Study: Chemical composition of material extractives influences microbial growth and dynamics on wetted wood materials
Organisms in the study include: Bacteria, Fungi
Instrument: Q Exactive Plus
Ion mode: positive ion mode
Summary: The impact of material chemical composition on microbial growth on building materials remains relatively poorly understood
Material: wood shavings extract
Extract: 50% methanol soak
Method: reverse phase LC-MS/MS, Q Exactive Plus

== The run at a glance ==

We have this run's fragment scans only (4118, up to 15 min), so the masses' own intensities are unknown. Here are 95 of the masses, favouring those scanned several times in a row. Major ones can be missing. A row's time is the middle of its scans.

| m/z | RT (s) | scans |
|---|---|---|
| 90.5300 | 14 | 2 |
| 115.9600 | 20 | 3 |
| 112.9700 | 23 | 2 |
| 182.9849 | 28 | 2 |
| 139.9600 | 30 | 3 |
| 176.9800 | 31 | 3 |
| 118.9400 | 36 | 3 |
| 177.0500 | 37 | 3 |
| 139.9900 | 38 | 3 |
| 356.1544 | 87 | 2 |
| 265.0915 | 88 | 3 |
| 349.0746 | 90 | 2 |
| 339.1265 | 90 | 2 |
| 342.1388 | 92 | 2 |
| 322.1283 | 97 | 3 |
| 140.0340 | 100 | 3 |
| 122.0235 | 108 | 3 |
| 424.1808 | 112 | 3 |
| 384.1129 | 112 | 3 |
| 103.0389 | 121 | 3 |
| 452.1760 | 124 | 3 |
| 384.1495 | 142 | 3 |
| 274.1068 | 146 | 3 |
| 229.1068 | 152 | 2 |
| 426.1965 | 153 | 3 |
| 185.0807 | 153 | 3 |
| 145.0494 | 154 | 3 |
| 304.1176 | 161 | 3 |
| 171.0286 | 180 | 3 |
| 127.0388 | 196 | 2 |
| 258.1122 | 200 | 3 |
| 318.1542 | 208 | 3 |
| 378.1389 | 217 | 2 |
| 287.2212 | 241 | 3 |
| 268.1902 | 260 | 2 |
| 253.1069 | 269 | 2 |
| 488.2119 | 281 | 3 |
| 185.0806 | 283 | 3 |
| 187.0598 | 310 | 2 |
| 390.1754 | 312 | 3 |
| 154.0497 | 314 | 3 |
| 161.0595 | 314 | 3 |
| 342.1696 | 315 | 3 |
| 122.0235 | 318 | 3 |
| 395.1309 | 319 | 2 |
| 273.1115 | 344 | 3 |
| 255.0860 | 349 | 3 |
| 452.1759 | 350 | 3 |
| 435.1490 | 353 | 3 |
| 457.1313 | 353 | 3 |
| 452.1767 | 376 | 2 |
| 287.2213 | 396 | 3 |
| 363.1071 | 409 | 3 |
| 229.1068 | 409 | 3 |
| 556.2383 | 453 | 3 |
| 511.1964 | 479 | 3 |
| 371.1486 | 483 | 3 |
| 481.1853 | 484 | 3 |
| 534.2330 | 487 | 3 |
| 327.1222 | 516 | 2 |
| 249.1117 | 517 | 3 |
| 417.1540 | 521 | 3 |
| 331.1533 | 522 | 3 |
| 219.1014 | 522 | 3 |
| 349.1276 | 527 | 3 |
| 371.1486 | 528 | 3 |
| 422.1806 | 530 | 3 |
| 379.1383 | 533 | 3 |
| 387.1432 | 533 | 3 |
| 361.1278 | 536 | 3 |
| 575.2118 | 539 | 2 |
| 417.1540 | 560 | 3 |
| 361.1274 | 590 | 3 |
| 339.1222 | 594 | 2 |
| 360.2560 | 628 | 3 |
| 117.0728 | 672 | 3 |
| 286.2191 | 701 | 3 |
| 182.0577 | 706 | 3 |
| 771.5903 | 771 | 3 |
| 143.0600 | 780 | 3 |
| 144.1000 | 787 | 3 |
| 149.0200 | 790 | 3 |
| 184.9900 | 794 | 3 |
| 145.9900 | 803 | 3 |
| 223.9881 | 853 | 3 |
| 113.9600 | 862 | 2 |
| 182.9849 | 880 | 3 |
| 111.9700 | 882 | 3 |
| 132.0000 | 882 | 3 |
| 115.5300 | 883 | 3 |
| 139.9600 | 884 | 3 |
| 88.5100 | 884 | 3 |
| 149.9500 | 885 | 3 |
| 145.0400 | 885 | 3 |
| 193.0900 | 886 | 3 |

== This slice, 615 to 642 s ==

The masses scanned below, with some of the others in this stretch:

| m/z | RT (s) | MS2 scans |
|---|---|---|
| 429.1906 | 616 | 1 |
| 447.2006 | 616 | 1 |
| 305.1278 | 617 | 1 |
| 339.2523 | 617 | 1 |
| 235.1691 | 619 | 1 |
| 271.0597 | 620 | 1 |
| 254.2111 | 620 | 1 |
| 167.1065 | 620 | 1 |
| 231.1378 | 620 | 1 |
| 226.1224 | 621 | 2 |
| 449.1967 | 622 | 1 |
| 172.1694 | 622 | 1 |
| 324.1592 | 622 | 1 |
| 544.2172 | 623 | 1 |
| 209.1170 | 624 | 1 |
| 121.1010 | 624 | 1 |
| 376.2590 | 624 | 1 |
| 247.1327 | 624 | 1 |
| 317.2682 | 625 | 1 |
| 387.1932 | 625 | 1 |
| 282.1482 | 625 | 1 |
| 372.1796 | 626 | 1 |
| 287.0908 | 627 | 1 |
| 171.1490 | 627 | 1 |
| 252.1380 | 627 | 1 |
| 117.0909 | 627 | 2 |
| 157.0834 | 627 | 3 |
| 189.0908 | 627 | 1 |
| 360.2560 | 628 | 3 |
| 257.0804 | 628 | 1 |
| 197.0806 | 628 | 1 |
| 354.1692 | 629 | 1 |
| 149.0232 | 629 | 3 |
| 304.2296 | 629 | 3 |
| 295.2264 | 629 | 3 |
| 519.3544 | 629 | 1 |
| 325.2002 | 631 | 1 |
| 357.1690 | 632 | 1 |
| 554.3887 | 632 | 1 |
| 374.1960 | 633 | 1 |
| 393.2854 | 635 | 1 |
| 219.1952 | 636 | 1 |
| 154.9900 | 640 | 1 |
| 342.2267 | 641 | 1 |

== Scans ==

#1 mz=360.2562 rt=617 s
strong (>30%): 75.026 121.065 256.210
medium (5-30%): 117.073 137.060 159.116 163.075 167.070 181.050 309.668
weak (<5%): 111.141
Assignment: Ranked ion formulas (unconfirmed): C19H38NO3S+, score 0.89. If right, neutral C19H37NO3S, [M+H]+. Assuming C19H38NO3S+: peaks explained: 256.210 C15H30NS+, 167.070 C9H11O3+, 163.075 C10H11O2+, 159.116 C12H15+, 137.060 C8H9O2+, 121.065 C8H9O+, 117.073 C6H13S+, 75.026 C3H7S+. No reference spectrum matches.

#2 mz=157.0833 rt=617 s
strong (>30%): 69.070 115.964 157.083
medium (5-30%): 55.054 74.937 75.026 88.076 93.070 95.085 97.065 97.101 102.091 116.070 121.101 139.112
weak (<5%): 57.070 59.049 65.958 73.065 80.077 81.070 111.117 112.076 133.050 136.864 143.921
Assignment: Best ion formula, uncertain: C6H14NaO3+. The call may need more than this one scan. Some main peaks are unassigned, so the spectrum may be mixed.

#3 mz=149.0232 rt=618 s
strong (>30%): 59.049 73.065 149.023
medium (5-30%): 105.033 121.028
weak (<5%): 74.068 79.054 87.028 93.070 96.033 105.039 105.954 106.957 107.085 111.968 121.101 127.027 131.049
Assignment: Best ion formula, uncertain: C8H5O3+. This scan alone may not settle the call. Some main peaks are unassigned, so the spectrum may be mixed.

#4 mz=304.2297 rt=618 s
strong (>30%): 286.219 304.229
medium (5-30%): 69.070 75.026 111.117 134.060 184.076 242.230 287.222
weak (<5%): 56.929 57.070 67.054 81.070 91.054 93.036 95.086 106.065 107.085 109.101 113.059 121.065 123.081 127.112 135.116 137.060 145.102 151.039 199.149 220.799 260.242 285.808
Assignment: Losses from the precursor: H2O to 286.219. Small ions: 111.117 C8H15+, 69.070 C5H9+. Ranked ion formulas (unconfirmed): C16H34NO2S+, score 0.38. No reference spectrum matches.

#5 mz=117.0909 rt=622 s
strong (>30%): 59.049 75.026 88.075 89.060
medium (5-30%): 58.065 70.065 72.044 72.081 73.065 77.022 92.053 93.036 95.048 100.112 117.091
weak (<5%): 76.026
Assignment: The ion at 59.049 would be the monomer if this is a proton-bound dimer. Losses from the precursor: C2H4 to 89.060. Small ions: 89.060 C4H9O2+, 88.075 C4H10NO+, 73.065 C4H9O+, 72.081 C4H10N+, 72.044 C3H6NO+, 70.065 C4H8N+, 59.049 C3H7O+, 58.065 C3H8N+. Possible markers: 89.060 (polyethylene glycol unit). No confident formula. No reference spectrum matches.

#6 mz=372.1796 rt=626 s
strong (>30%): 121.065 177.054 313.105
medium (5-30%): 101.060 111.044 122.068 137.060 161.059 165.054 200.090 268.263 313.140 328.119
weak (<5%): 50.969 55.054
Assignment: Best ion formula, uncertain: C21H26NO5+. Estimated probability 0.80.
Peak assignments:
55.054 = C4H7+
101.060 = C5H9O2+
111.044 = C6H7O2+
121.065 = C8H9O+
137.060 = C8H9O2+
161.059 = C10H9O2+
165.054 = C9H9O3+
177.054 = C10H9O3+

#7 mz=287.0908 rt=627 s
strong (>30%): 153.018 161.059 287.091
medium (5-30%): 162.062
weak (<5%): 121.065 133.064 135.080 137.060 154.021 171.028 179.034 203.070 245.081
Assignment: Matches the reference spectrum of isosakuranetin. Formula C16H14O5, ion [M+H]+, structure COc1ccc(C2CC(=O)c3c(O)cc(O)cc3O2)cc1. (Phenylpropanoids and polyketides > Flavonoids).
Peak assignments:
121.065 = C8H9O+
133.064 = C9H9O+
135.080 = C9H11O+
137.060 = C8H9O2+
153.018 = C7H5O4+
161.059 = C10H9O2+
171.028 = C7H7O5+
179.034 = C9H7O4+ from *C1CC(=O)c2c(O)cc(O)cc2O1
203.070 = C12H11O3+ (loss of C4H4O2)
287.091 = precursor

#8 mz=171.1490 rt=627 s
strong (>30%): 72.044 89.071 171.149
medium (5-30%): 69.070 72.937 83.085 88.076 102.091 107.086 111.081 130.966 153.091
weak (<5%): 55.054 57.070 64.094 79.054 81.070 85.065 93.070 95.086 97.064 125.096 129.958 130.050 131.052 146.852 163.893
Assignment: [M+H]+ of C9H18N2O; best candidate, uncertain: 3-Cyclohexyl-1,1-dimethylurea, CN(C)C(=O)NC1CCCCC1. Estimated probability 0.50.
Candidates for C9H18N2O [M+H]+, with the chance of each:
3-Cyclohexyl-1,1-dimethylurea, CN(C)C(=O)NC1CCCCC1, p=50%
N,N,4,4,6-pentamethyl-5,6-dihydro-1,3-oxazin-2-amine, CC1CC(C)(C)N=C(N(C)C)O1, p=3%
none of these, p=47%
Peak assignments:
55.054 = C4H7+
57.070 = C4H9+
69.070 = C5H9+
72.044 = C3H6NO+ (loss of C6H13N)
81.070 = C6H9+ (loss of C3H10N2O)
83.085 = C6H11+ (loss of C3H8N2O)
85.065 = C5H9O+ (loss of C4H10N2)
88.076 = C4H10NO+ (loss of C5H9N)
89.071 = C3H9N2O+ (loss of C6H10)
93.070 = C7H9+
95.086 = C7H11+ (loss of C2H8N2O)
97.064 = C6H9O+ (loss of C3H10N2)
102.091 = C5H12NO+ (loss of C4H7N)
107.086 = C8H11+
111.081 = C7H11O+ (loss of C2H8N2)
125.096 = C8H13O+ (loss of CH6N2)
171.149 = precursor

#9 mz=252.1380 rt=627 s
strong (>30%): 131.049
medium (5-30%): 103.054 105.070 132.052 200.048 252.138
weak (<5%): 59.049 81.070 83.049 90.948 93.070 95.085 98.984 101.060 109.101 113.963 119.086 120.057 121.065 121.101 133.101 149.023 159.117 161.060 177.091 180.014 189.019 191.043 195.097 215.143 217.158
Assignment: The ion is C17H18NO+. Estimated probability 1.00. Likely class: Cinnamic acids and derivatives.
Peak assignments:
103.054 = C8H7+
105.070 = C8H9+
131.049 = C9H7O+
252.138 = precursor

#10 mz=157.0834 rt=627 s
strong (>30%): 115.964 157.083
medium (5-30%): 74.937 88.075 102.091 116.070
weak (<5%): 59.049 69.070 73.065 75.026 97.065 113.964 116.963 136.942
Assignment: Small ions: 116.070 C5H10NO2+, 88.075 C4H10NO+, 73.065 C4H9O+, 59.049 C3H7O+. No confident formula. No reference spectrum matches.

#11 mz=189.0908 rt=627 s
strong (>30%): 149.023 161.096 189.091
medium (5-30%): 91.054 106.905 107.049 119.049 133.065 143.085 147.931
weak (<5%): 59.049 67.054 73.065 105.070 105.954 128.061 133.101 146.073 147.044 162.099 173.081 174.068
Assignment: Best ion formula, uncertain: C12H13O2+. May be an in-source fragment.

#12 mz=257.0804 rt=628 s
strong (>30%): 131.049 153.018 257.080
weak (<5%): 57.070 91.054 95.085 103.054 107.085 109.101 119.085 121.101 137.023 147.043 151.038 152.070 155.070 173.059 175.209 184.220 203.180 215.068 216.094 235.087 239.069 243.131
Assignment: [M+H]+ of C15H12O4. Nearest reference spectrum Pinocembrin, O=C1CC(c2ccccc2)Oc2cc(O)cc(O)c21; the fit is partial, so an isomer is as likely. Compound class: Phenylpropanoids and polyketides / Flavonoids.
Peak assignments:
103.054 = C8H7+
131.049 = C9H7O+
151.038 = C8H7O3+
153.018 = C7H5O4+
173.059 = C11H9O2+ (loss of C4H4O2)
257.080 = precursor

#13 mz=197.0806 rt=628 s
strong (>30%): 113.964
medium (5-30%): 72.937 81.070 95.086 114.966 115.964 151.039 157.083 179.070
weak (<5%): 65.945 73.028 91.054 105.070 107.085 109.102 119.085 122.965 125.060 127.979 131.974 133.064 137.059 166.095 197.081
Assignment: Ion C10H13O4+, likely [M+H]+ of C10H12O4; structure open. Some main peaks are unassigned, so the spectrum may be mixed.

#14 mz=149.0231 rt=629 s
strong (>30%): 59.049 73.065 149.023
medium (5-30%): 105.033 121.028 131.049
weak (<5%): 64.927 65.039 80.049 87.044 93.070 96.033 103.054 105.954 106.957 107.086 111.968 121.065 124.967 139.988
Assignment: The ion is C8H5O3+. May be an in-source fragment. Some main peaks are unassigned, so the spectrum may be mixed.

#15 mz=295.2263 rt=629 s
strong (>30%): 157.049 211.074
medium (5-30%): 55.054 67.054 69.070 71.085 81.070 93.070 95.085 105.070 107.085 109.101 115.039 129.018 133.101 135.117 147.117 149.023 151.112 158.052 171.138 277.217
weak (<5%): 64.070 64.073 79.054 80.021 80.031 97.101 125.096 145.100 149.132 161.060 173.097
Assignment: Best ion formula, uncertain: C18H31O3+. Some main peaks are unassigned, so the spectrum may be mixed.

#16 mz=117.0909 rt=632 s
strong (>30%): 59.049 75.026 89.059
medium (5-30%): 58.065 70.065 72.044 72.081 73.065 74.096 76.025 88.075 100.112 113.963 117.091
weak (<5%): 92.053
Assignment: The ion is C6H13O2+. Another ion of the same compound would help confirm this.

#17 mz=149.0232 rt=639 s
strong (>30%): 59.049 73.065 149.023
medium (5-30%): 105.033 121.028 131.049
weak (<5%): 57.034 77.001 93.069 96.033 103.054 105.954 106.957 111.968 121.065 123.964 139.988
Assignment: The ion is C8H5O3+. May be an in-source fragment. Some main peaks are unassigned, so the spectrum may be mixed.

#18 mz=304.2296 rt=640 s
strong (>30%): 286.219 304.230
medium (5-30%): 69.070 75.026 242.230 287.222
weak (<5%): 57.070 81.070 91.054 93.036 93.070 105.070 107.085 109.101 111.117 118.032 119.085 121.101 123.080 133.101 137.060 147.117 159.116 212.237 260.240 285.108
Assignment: Losses from the precursor: H2O to 286.219. Small ions: 69.070 C5H9+. Ranked ion formulas (unconfirmed): C16H34NO2S+, score 0.46. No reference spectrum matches.

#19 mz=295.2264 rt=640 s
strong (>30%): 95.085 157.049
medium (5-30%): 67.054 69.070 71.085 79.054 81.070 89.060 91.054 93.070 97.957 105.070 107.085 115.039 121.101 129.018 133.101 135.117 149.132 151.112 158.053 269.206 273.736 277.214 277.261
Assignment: The ion is C18H31O3+. Estimated probability 0.92.
Peak assignments:
67.054 = C5H7+
69.070 = C5H9+
71.085 = C5H11+
79.054 = C6H7+
81.070 = C6H9+
91.054 = C7H7+
93.070 = C7H9+
95.085 = C7H11+
105.070 = C8H9+
107.085 = C8H11+
115.039 = C5H7O3+
121.101 = C9H13+
133.101 = C10H13+
135.117 = C10H15+
149.132 = C11H17+
151.112 = C10H15O+

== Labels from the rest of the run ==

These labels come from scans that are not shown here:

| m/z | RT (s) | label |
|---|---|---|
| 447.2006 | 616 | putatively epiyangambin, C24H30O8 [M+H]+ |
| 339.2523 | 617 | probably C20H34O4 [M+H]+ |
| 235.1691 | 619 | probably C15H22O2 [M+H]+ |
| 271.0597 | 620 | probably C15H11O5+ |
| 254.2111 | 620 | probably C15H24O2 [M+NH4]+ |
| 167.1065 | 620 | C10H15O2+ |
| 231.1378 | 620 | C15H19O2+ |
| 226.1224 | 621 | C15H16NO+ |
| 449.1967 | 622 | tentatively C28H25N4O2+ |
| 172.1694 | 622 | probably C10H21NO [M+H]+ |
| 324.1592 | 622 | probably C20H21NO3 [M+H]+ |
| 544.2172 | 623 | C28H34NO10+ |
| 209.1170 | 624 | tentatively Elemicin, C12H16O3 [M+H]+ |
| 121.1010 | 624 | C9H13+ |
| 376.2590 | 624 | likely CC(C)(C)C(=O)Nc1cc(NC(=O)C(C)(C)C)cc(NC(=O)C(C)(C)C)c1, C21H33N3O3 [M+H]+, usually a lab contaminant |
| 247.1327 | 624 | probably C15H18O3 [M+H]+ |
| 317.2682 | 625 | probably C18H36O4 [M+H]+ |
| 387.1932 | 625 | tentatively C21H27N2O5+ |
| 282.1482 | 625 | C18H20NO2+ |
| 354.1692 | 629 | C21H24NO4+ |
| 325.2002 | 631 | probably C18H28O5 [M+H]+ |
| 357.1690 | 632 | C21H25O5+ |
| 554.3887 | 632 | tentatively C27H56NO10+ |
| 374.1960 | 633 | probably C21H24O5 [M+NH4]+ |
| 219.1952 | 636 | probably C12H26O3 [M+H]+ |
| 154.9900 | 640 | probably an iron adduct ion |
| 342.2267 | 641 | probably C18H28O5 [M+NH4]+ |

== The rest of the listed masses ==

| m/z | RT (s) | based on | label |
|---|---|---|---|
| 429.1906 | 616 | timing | probably [M+H-H2O]+ of the molecule that gives 447.2006 (putatively epiyangambin) |
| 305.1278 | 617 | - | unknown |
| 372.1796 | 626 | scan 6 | tentatively C21H26NO5+ |
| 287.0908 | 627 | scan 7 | putatively isosakuranetin, C16H14O5 [M+H]+ |
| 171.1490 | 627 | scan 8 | tentatively 3-Cyclohexyl-1,1-dimethylurea, C9H18N2O [M+H]+ |
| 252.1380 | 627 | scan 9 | C17H18NO+ |
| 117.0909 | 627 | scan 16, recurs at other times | probably C6H13O2+ (perhaps background, or a peak's tail) |
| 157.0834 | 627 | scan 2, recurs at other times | tentatively C6H14NaO3+ (the spectrum may be mixed) (perhaps background, or a peak's tail) |
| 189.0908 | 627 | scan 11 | tentatively C12H13O2+ |
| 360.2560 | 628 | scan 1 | unknown |
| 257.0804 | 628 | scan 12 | tentatively Pinocembrin or an isomer, C15H12O4 [M+H]+ |
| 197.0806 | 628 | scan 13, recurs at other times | probably C10H12O4 [M+H]+ (the spectrum may be mixed) (perhaps background, or a peak's tail) |
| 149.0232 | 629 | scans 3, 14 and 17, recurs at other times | tentatively C8H5O3+ (the spectrum may be mixed) (perhaps background, or a peak's tail) |
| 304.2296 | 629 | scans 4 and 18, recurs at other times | unknown (perhaps background, or a peak's tail) |
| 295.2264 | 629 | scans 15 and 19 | tentatively C18H31O3+ (the spectrum may be mixed) |
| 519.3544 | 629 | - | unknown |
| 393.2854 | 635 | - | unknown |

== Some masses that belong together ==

- At 616 s, 2 masses probably come from one molecule, putatively epiyangambin (C24H30O8): 447.2006 [M+H]+ and 429.1906 [M+H-H2O]+.